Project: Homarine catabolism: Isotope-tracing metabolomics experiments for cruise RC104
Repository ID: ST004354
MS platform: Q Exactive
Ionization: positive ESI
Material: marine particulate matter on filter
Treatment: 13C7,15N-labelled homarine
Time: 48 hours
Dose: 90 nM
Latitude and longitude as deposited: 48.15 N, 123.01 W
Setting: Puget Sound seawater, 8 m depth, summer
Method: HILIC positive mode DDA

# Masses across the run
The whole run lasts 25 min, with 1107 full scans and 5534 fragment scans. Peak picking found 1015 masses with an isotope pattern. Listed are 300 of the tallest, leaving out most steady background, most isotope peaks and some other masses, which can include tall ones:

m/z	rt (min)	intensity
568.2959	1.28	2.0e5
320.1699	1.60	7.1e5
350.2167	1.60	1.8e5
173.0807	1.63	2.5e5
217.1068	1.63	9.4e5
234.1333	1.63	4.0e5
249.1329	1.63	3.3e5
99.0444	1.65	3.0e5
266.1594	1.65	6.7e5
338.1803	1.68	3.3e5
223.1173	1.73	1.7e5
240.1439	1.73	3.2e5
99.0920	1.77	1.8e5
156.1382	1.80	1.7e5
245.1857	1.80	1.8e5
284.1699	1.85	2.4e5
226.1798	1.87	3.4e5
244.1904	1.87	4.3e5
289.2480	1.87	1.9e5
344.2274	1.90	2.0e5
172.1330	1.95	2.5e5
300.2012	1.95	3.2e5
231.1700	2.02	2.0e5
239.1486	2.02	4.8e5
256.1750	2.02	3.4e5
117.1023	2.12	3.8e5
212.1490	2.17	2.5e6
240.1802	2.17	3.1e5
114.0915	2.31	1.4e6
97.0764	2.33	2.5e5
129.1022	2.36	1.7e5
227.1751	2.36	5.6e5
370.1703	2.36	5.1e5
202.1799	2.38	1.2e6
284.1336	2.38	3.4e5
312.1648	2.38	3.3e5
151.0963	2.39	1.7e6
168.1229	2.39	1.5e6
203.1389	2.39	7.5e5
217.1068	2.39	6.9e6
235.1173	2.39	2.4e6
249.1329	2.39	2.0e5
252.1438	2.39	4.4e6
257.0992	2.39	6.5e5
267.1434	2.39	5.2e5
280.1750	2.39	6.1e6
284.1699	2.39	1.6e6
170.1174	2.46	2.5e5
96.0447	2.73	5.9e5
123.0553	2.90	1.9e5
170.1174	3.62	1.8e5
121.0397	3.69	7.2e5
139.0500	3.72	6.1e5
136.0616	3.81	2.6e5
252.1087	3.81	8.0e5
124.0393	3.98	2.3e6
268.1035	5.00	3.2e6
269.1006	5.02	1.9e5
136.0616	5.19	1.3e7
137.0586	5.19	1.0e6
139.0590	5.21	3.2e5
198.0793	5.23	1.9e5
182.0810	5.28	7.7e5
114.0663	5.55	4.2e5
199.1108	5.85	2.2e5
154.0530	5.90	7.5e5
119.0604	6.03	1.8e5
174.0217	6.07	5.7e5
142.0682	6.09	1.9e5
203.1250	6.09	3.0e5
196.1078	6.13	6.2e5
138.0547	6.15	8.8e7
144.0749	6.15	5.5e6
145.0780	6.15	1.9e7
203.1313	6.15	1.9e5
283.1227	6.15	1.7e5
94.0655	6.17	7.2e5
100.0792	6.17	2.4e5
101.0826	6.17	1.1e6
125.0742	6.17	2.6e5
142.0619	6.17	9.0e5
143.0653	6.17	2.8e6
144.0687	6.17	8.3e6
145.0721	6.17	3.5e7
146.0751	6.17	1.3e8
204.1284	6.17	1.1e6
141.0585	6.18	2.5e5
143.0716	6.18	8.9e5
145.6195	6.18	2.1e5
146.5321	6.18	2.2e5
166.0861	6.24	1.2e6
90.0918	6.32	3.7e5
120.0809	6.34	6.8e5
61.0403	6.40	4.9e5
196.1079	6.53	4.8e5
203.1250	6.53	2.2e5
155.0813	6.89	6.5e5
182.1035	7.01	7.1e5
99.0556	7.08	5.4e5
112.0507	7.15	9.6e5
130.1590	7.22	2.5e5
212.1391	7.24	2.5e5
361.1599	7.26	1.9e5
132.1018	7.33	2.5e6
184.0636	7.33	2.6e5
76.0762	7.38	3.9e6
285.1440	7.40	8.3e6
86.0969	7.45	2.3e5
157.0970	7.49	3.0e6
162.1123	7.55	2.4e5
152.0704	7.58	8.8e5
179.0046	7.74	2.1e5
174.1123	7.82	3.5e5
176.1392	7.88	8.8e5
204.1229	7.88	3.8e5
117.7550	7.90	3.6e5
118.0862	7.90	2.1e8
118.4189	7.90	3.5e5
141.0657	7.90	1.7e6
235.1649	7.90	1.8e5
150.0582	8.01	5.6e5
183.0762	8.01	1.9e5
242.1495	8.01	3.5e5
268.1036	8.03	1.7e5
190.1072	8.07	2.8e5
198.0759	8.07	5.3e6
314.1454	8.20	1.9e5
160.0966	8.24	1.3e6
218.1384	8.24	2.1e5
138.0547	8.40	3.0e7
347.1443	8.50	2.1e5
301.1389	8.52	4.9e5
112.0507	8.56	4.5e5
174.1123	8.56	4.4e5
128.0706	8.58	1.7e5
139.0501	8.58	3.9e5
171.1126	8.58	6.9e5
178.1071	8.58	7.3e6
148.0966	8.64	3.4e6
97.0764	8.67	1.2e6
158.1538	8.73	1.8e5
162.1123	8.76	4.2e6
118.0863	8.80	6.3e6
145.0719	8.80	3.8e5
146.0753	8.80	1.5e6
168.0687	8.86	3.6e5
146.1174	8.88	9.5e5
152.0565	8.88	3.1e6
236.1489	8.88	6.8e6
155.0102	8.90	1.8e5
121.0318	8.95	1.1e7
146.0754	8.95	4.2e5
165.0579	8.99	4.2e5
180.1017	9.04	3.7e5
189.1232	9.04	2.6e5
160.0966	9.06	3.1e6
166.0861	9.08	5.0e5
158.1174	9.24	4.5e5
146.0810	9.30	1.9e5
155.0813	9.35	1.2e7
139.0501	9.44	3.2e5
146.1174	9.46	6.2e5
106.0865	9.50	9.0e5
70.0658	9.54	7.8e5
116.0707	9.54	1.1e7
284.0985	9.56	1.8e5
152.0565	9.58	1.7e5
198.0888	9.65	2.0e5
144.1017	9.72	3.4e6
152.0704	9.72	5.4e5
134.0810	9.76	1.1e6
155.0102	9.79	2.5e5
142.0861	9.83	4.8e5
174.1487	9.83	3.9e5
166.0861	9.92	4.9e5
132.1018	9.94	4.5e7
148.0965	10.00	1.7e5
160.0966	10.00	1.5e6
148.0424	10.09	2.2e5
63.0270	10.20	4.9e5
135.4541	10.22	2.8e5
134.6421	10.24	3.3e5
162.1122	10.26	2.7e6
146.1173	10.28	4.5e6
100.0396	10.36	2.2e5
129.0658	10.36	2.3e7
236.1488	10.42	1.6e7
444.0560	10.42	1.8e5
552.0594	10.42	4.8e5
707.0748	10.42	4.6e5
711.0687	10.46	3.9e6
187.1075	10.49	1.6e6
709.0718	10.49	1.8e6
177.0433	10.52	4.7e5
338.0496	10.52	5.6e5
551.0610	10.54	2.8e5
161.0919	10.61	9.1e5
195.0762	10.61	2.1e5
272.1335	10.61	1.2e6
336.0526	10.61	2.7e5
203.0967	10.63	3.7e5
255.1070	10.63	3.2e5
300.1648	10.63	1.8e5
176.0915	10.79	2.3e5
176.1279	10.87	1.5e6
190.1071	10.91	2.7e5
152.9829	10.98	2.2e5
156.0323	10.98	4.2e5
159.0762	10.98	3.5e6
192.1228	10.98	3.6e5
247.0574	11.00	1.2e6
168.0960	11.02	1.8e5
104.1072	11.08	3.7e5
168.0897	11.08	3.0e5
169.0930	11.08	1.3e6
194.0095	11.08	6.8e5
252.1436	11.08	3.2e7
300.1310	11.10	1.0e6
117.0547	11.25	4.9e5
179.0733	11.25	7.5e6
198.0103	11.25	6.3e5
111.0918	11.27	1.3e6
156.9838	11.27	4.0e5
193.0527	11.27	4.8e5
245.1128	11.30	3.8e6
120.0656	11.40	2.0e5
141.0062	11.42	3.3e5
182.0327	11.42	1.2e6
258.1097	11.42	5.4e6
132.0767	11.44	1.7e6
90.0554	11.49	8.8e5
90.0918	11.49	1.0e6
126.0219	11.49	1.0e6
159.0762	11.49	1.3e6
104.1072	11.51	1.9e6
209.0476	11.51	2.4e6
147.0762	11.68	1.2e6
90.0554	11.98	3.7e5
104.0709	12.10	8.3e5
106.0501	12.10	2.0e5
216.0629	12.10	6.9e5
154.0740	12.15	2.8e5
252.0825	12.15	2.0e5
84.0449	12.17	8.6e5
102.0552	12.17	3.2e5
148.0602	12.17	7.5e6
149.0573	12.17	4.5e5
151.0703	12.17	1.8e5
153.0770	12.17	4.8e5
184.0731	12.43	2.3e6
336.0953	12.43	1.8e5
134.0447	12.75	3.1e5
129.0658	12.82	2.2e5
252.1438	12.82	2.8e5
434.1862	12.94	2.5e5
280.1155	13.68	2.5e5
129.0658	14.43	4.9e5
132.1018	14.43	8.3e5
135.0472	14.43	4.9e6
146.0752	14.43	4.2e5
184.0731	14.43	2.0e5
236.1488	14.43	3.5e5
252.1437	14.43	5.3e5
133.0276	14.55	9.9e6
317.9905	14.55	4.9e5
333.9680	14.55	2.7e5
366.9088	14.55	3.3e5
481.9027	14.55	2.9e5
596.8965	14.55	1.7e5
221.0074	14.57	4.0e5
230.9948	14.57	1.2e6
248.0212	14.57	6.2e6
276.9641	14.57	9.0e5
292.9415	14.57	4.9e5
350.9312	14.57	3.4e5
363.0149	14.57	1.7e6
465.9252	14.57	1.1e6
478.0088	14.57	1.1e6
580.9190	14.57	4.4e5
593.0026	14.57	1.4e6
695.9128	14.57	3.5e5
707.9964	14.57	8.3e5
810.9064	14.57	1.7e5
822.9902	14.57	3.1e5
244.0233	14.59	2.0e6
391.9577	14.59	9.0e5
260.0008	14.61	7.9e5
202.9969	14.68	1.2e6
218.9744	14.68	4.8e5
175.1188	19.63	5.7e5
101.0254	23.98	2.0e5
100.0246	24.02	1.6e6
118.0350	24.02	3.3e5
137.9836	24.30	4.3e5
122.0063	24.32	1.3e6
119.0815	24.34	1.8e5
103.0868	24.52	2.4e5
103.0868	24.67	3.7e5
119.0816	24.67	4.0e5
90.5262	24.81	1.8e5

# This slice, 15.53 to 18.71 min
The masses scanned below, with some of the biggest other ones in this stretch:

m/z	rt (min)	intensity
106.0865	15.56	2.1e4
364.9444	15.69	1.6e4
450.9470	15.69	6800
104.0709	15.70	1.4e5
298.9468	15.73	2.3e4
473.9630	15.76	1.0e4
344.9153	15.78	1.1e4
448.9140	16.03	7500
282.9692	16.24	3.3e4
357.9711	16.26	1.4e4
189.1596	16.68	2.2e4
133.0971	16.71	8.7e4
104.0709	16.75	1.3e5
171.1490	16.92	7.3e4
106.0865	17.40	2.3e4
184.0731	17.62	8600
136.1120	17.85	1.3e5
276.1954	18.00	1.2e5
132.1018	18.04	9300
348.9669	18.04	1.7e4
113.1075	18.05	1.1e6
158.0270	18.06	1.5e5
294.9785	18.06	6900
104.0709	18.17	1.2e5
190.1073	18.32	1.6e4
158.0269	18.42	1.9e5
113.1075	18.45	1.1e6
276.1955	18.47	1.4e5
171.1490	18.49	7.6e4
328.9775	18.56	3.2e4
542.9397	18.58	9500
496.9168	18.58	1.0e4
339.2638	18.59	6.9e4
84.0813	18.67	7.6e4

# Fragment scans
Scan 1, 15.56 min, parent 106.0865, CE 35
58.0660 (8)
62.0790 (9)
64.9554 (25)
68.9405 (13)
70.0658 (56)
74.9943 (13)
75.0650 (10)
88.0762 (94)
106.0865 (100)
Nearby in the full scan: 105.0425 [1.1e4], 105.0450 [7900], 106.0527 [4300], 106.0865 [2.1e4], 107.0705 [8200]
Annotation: [M+H]+ of C4H11NO2: Diethanolamine, OCCNCCO. Class: Organonitrogen compounds.
Possible structures for C4H11NO2 [M+H]+ (probability): Diethanolamine, OCCNCCO, p=0.94; other, p=0.06
Annotated peaks: 58.0660 C3H8N+ (CH4O2 lost); 70.0658 C4H8N+ (2 H2O lost); 88.0762 C4H10NO+ (H2O lost); 106.0865 precursor

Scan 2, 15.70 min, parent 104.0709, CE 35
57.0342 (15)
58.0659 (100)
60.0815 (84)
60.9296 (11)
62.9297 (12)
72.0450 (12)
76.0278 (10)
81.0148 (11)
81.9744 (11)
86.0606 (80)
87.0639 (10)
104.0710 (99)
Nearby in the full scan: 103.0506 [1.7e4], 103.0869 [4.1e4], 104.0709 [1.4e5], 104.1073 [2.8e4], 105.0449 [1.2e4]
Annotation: C4H10NO2+; most likely C4H9NO2 as [M+H]+. No structure assigned. Class: Carboxylic acids and derivatives.
Possible structures for C4H9NO2 [M+H]+ (probability): 3-aminoisobutanoic acid, CC(CN)C(=O)O, p=0.46; other, p=0.54
Annotated peaks: 57.0342 C3H5O+ (CH5NO lost); 58.0659 C3H8N+ (CH2O2 lost); 60.0815 C3H10N+ (CO2 lost); 72.0450 C3H6NO+ (CH4O lost); 86.0606 C4H8NO+ (H2O lost); 104.0710 precursor

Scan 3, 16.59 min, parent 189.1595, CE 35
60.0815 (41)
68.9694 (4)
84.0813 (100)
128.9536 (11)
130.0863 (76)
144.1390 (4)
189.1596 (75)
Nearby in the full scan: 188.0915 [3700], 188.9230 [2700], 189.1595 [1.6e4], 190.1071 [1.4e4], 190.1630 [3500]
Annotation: The ion is C9H21N2O2+. Class: Carboxylic acids and derivatives.
Annotated peaks: 60.0815 C3H10N+; 84.0813 C5H10N+; 130.0863 C6H12NO2+ (C3H9N lost); 144.1390 C8H18NO+ (CH3NO lost); 189.1596 precursor

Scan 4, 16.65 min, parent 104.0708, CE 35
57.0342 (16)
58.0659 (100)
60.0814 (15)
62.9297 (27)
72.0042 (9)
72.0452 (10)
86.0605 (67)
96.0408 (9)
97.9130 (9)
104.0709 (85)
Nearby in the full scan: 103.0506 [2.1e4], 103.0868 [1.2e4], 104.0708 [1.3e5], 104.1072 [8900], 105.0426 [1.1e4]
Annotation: C4H10NO2+; most likely C4H9NO2 as [M+H]+. No structure assigned. Class: Carboxylic acids and derivatives.
Possible structures for C4H9NO2 [M+H]+ (probability): 3-aminoisobutanoic acid, CC(CN)C(=O)O, p=0.46; other, p=0.54
Annotated peaks: 57.0342 C3H5O+ (CH5NO lost); 58.0659 C3H8N+ (CH2O2 lost); 60.0814 C3H10N+ (CO2 lost); 72.0452 C3H6NO+ (CH4O lost); 86.0605 C4H8NO+ (H2O lost); 104.0709 precursor

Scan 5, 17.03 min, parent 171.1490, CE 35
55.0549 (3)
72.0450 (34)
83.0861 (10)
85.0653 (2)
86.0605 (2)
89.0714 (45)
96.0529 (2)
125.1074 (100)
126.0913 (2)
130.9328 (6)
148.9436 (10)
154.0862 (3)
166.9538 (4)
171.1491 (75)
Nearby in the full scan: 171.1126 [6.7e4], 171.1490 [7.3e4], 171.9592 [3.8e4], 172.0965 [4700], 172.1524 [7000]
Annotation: C9H19N2O+; most likely C9H18N2O as [M+H]+. No structure assigned.
Annotated peaks: 72.0450 C3H6NO+ (C6H13N lost); 83.0861 C6H11+ (C3H8N2O lost); 89.0714 C3H9N2O+ (C6H10 lost); 125.1074 C7H13N2+ (C2H6O lost); 171.1491 precursor

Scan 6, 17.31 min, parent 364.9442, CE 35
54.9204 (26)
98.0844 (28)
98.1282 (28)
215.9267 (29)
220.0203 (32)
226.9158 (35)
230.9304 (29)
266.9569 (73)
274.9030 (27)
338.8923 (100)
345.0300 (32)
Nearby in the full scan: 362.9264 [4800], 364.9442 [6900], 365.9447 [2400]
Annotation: Reads as inorganic or metal-containing ion.

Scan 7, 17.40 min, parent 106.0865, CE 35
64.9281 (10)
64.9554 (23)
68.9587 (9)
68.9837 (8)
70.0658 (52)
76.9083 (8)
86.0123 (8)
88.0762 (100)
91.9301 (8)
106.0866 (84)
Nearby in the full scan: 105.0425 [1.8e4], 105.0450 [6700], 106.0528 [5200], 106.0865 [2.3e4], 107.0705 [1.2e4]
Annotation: The ion is C4H12NO2+. Another ion of the same compound would help confirm this.
Annotated peaks: 70.0658 C4H8N+ (2 H2O lost); 88.0762 C4H10NO+ (H2O lost); 106.0866 precursor

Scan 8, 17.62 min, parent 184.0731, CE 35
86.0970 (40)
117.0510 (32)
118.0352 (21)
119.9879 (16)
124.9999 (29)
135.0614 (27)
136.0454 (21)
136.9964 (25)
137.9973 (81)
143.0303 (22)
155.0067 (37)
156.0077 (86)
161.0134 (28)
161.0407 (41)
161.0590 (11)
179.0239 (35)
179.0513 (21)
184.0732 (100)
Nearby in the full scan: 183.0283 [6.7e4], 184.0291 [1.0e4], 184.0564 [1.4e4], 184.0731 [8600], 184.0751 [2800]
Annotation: Neutral losses: C3H9N to 124.9999, H3PO4 to 86.0970. Low-mass fragments fit 86.0970 C5H12N+. No confident formula. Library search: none. The spectrum may be mixed.

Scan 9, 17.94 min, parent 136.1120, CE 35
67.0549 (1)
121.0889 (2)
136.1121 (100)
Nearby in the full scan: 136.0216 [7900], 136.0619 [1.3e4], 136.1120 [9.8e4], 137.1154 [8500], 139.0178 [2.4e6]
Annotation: The ion is C9H14N+.
Annotated peaks: 67.0549 C5H7+ (C4H7N lost); 121.0889 C8H11N+•; 136.1121 precursor

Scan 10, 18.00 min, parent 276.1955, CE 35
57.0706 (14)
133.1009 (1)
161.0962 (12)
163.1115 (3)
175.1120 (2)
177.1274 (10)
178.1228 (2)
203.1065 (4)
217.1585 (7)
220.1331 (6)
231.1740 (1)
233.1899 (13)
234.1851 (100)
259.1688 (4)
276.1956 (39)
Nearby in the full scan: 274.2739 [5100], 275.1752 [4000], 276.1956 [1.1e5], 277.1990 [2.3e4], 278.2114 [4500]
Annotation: The ion is C17H26NO2+.
Annotated peaks: 57.0706 C4H9+; 161.0962 C11H13O+; 177.1274 C12H17O+ (C5H9NO lost); 217.1585 C15H21O+ (C2H5NO lost); 220.1331 C13H18NO2+ (C4H8 lost); 233.1899 C16H25O+ (HNCO lost); 234.1851 C15H24NO+ (C2H2O lost); 276.1956 precursor

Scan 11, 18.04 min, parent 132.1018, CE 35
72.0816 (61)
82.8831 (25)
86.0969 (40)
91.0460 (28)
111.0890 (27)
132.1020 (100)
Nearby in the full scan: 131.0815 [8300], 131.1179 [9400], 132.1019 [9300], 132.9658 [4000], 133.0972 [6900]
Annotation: The ion is C6H14NO2+. Class: Carboxylic acids and derivatives.
Annotated peaks: 72.0816 C4H10N+ (C2H4O2 lost); 86.0969 C5H12N+ (CH2O2 lost); 132.1020 precursor

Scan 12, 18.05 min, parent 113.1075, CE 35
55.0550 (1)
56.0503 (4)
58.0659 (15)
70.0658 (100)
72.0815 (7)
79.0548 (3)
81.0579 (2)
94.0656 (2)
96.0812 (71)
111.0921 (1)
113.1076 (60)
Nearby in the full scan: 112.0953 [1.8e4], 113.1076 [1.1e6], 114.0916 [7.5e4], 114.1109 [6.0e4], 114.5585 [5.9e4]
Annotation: C6H13N2+; most likely C6H12N2 as [M+H]+. No structure assigned.
Annotated peaks: 58.0659 C3H8N+ (C3H5N lost); 70.0658 C4H8N+ (C2H5N lost); 72.0815 C4H10N+ (C2H3N lost); 96.0812 C6H10N+ (NH3 lost); 113.1076 precursor

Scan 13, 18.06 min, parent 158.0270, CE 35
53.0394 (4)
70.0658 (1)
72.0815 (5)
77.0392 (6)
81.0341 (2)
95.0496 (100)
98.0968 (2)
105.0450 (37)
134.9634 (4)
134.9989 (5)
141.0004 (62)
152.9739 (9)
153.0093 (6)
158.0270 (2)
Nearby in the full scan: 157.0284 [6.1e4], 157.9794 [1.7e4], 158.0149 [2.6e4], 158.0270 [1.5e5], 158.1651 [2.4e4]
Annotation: [M+H]+, C6H7NO2S, N=S(=O)(O)c1ccccc1, Benzenesulfonamide [level 2].
Annotated peaks: 53.0394 C4H5+; 77.0392 C6H5+ phenyl; 81.0341 C5H5O+ (CH3NOS lost); 95.0496 C6H7O+ (HNOS lost); 141.0004 C6H5O2S+ (NH3 lost); 158.0270 precursor

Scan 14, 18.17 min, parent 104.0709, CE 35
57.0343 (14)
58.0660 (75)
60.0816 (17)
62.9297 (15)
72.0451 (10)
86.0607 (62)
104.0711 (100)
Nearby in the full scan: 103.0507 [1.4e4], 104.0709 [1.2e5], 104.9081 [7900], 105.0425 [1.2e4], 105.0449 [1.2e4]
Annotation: C4H10NO2+; most likely C4H9NO2 as [M+H]+. No structure assigned. Class: Carboxylic acids and derivatives.
Possible structures for C4H9NO2 [M+H]+ (probability): 3-aminoisobutanoic acid, CC(CN)C(=O)O, p=0.46; other, p=0.54
Annotated peaks: 57.0343 C3H5O+ (CH5NO lost); 58.0660 C3H8N+ (CH2O2 lost); 60.0816 C3H10N+ (CO2 lost); 72.0451 C3H6NO+ (CH4O lost); 86.0607 C4H8NO+ (H2O lost); 104.0711 precursor

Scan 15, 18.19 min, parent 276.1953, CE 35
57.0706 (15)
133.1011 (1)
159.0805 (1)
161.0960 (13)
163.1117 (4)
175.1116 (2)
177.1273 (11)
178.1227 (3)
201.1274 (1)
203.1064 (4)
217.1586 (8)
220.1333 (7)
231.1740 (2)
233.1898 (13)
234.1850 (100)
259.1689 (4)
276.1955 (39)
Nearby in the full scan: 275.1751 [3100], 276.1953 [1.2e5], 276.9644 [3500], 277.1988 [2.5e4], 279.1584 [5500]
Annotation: The ion is C17H26NO2+.
Annotated peaks: 57.0706 C4H9+; 161.0960 C11H13O+; 177.1273 C12H17O+ (C5H9NO lost); 217.1586 C15H21O+ (C2H5NO lost); 220.1333 C13H18NO2+ (C4H8 lost); 233.1898 C16H25O+ (HNCO lost); 234.1850 C15H24NO+ (C2H2O lost); 259.1689 C17H23O2+ (NH3 lost); 276.1955 precursor

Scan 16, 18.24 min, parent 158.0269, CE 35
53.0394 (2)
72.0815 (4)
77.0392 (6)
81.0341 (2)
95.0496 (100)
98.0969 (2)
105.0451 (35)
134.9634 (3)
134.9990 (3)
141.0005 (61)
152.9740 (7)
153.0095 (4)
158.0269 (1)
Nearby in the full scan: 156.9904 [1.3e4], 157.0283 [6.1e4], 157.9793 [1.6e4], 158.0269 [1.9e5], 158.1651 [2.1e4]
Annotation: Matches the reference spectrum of Benzenesulfonamide. Formula C6H7NO2S, ion [M+H]+, structure N=S(=O)(O)c1ccccc1. A positional isomer or stereoisomer could give the same spectrum.
Annotated peaks: 53.0394 C4H5+; 77.0392 C6H5+ phenyl; 81.0341 C5H5O+ (CH3NOS lost); 95.0496 C6H7O+ (HNOS lost); 141.0005 C6H5O2S+ (NH3 lost); 158.0269 precursor

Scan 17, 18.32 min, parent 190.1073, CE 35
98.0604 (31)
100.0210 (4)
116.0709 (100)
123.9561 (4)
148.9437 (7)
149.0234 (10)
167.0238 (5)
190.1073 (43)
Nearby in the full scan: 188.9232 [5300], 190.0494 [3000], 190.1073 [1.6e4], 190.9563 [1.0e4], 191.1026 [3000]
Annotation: The ion is C8H16NO4+. Class: Carboxylic acids and derivatives.
Annotated peaks: 98.0604 C5H8NO+ (C3H8O3 lost); 116.0709 C5H10NO2+ (C3H6O2 lost); 190.1073 precursor

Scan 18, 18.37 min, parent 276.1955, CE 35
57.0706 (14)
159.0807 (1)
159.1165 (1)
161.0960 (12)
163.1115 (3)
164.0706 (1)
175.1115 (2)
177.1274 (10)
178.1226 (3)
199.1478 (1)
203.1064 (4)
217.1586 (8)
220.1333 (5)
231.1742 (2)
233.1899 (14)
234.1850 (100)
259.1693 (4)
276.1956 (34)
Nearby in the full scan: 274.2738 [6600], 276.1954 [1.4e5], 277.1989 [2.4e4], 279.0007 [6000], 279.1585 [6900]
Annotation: The ion is C17H26NO2+.
Annotated peaks: 57.0706 C4H9+; 161.0960 C11H13O+; 177.1274 C12H17O+ (C5H9NO lost); 217.1586 C15H21O+ (C2H5NO lost); 220.1333 C13H18NO2+ (C4H8 lost); 233.1899 C16H25O+ (HNCO lost); 234.1850 C15H24NO+ (C2H2O lost); 276.1956 precursor

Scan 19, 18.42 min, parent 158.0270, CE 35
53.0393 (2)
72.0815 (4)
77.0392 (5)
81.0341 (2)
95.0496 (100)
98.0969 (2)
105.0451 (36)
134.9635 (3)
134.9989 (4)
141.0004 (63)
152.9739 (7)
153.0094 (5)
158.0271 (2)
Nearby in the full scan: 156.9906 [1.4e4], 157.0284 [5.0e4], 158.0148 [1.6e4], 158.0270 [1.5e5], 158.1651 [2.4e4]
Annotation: Level 2: Benzenesulfonamide | C6H7NO2S | [M+H]+ | N=S(=O)(O)c1ccccc1.
Annotated peaks: 53.0393 C4H5+; 77.0392 C6H5+ phenyl; 81.0341 C5H5O+ (CH3NOS lost); 95.0496 C6H7O+ (HNOS lost); 141.0004 C6H5O2S+ (NH3 lost); 158.0271 precursor

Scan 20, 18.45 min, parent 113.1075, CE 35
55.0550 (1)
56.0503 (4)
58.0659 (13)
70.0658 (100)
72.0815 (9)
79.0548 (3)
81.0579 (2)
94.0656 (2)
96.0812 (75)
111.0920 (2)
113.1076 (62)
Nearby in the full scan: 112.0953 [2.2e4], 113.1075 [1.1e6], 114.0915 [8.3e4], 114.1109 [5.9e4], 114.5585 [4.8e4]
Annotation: C6H13N2+; most likely C6H12N2 as [M+H]+. No structure assigned.
Annotated peaks: 58.0659 C3H8N+ (C3H5N lost); 70.0658 C4H8N+ (C2H5N lost); 72.0815 C4H10N+ (C2H3N lost); 96.0812 C6H10N+ (NH3 lost); 113.1076 precursor

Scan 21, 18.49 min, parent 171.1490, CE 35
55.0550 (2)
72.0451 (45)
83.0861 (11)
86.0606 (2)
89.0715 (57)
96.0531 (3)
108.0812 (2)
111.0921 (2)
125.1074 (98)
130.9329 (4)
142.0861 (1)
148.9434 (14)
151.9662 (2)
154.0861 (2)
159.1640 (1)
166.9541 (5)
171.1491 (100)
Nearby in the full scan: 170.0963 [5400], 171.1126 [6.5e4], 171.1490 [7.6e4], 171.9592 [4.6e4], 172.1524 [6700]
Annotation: C9H19N2O+; most likely C9H18N2O as [M+H]+. No structure assigned.
Annotated peaks: 72.0451 C3H6NO+ (C6H13N lost); 83.0861 C6H11+ (C3H8N2O lost); 89.0715 C3H9N2O+ (C6H10 lost); 125.1074 C7H13N2+ (C2H6O lost); 171.1491 precursor

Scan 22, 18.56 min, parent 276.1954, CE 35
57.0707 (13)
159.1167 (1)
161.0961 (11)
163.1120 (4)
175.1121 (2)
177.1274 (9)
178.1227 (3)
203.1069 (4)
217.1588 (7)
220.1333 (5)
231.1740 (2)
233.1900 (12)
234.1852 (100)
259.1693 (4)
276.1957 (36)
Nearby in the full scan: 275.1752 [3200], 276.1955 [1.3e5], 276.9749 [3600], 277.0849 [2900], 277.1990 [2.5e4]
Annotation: The ion is C17H26NO2+.
Annotated peaks: 57.0707 C4H9+; 161.0961 C11H13O+; 177.1274 C12H17O+ (C5H9NO lost); 217.1588 C15H21O+ (C2H5NO lost); 220.1333 C13H18NO2+ (C4H8 lost); 233.1900 C16H25O+ (HNCO lost); 234.1852 C15H24NO+ (C2H2O lost); 259.1693 C17H23O2+ (NH3 lost); 276.1957 precursor

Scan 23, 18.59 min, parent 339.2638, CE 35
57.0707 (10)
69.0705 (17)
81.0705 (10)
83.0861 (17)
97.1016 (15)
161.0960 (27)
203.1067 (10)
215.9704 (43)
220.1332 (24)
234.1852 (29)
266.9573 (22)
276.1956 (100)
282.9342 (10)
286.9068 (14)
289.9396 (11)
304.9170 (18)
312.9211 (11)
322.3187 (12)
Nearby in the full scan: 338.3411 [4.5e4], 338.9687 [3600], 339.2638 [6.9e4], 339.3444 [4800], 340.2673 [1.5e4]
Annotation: Low-mass fragments fit 161.0960 C11H13O+, 97.1016 C7H13+, 83.0861 C6H11+, 81.0705 C6H9+, 69.0705 C5H9+. No confident formula. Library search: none.

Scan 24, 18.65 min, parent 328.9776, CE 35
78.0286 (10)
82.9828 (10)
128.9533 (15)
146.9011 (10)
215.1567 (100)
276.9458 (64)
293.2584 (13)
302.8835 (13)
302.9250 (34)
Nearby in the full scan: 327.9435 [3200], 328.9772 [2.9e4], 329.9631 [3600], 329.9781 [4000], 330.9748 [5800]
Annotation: Reads as inorganic or metal-containing ion. This scan alone may not settle the call.

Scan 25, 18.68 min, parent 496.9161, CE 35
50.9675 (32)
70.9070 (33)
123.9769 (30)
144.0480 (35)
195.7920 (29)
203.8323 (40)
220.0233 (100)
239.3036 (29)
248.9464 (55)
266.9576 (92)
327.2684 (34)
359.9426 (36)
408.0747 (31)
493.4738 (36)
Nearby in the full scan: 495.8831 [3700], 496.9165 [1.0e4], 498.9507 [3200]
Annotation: Reads as inorganic or metal-containing ion. This scan alone may not settle the call.

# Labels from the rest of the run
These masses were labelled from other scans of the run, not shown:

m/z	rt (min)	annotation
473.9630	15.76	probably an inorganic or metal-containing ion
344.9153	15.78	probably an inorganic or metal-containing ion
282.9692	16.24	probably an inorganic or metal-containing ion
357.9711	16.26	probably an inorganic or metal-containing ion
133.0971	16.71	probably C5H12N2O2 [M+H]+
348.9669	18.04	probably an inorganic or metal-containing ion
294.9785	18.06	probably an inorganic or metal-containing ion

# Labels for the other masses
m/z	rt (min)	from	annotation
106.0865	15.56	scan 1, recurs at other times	Diethanolamine, C4H11NO2 [M+H]+, usually a lab contaminant (perhaps background, or a peak's tail)
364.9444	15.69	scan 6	probably an inorganic or metal-containing ion
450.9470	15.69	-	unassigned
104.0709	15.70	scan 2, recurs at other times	probably C4H9NO2 [M+H]+ (perhaps background, or a peak's tail)
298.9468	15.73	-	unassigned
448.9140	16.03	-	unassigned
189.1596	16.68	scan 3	C9H21N2O2+
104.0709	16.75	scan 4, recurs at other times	probably C4H9NO2 [M+H]+ (perhaps background, or a peak's tail)
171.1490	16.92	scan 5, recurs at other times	probably C9H18N2O [M+H]+ (perhaps background, or a peak's tail)
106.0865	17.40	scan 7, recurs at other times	probably C4H12NO2+ (perhaps background, or a peak's tail)
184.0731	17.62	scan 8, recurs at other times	unassigned (perhaps background, or a peak's tail)
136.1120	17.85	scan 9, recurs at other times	C9H14N+ (perhaps background, or a peak's tail)
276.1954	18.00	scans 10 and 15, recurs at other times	C17H26NO2+ (perhaps background, or a peak's tail)
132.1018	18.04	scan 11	C6H14NO2+
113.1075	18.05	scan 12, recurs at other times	probably C6H12N2 [M+H]+ (perhaps background, or a peak's tail)
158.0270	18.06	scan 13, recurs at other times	putatively Benzenesulfonamide, C6H7NO2S [M+H]+ (perhaps background, or a peak's tail)
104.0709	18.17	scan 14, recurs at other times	probably C4H9NO2 [M+H]+ (perhaps background, or a peak's tail)
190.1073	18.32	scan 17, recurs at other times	C8H16NO4+ (perhaps background, or a peak's tail)
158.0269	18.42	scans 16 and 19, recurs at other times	putatively Benzenesulfonamide, C6H7NO2S [M+H]+ (perhaps background, or a peak's tail)
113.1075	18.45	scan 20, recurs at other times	probably C6H12N2 [M+H]+ (perhaps background, or a peak's tail)
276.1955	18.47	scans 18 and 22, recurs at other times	C17H26NO2+ (perhaps background, or a peak's tail)
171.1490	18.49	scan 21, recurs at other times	probably C9H18N2O [M+H]+ (perhaps background, or a peak's tail)
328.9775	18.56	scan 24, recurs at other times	probably an inorganic or metal-containing ion (perhaps background, or a peak's tail)
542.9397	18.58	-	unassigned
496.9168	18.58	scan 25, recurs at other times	probably an inorganic or metal-containing ion (perhaps background, or a peak's tail)
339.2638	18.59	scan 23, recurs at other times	unassigned (perhaps background, or a peak's tail)
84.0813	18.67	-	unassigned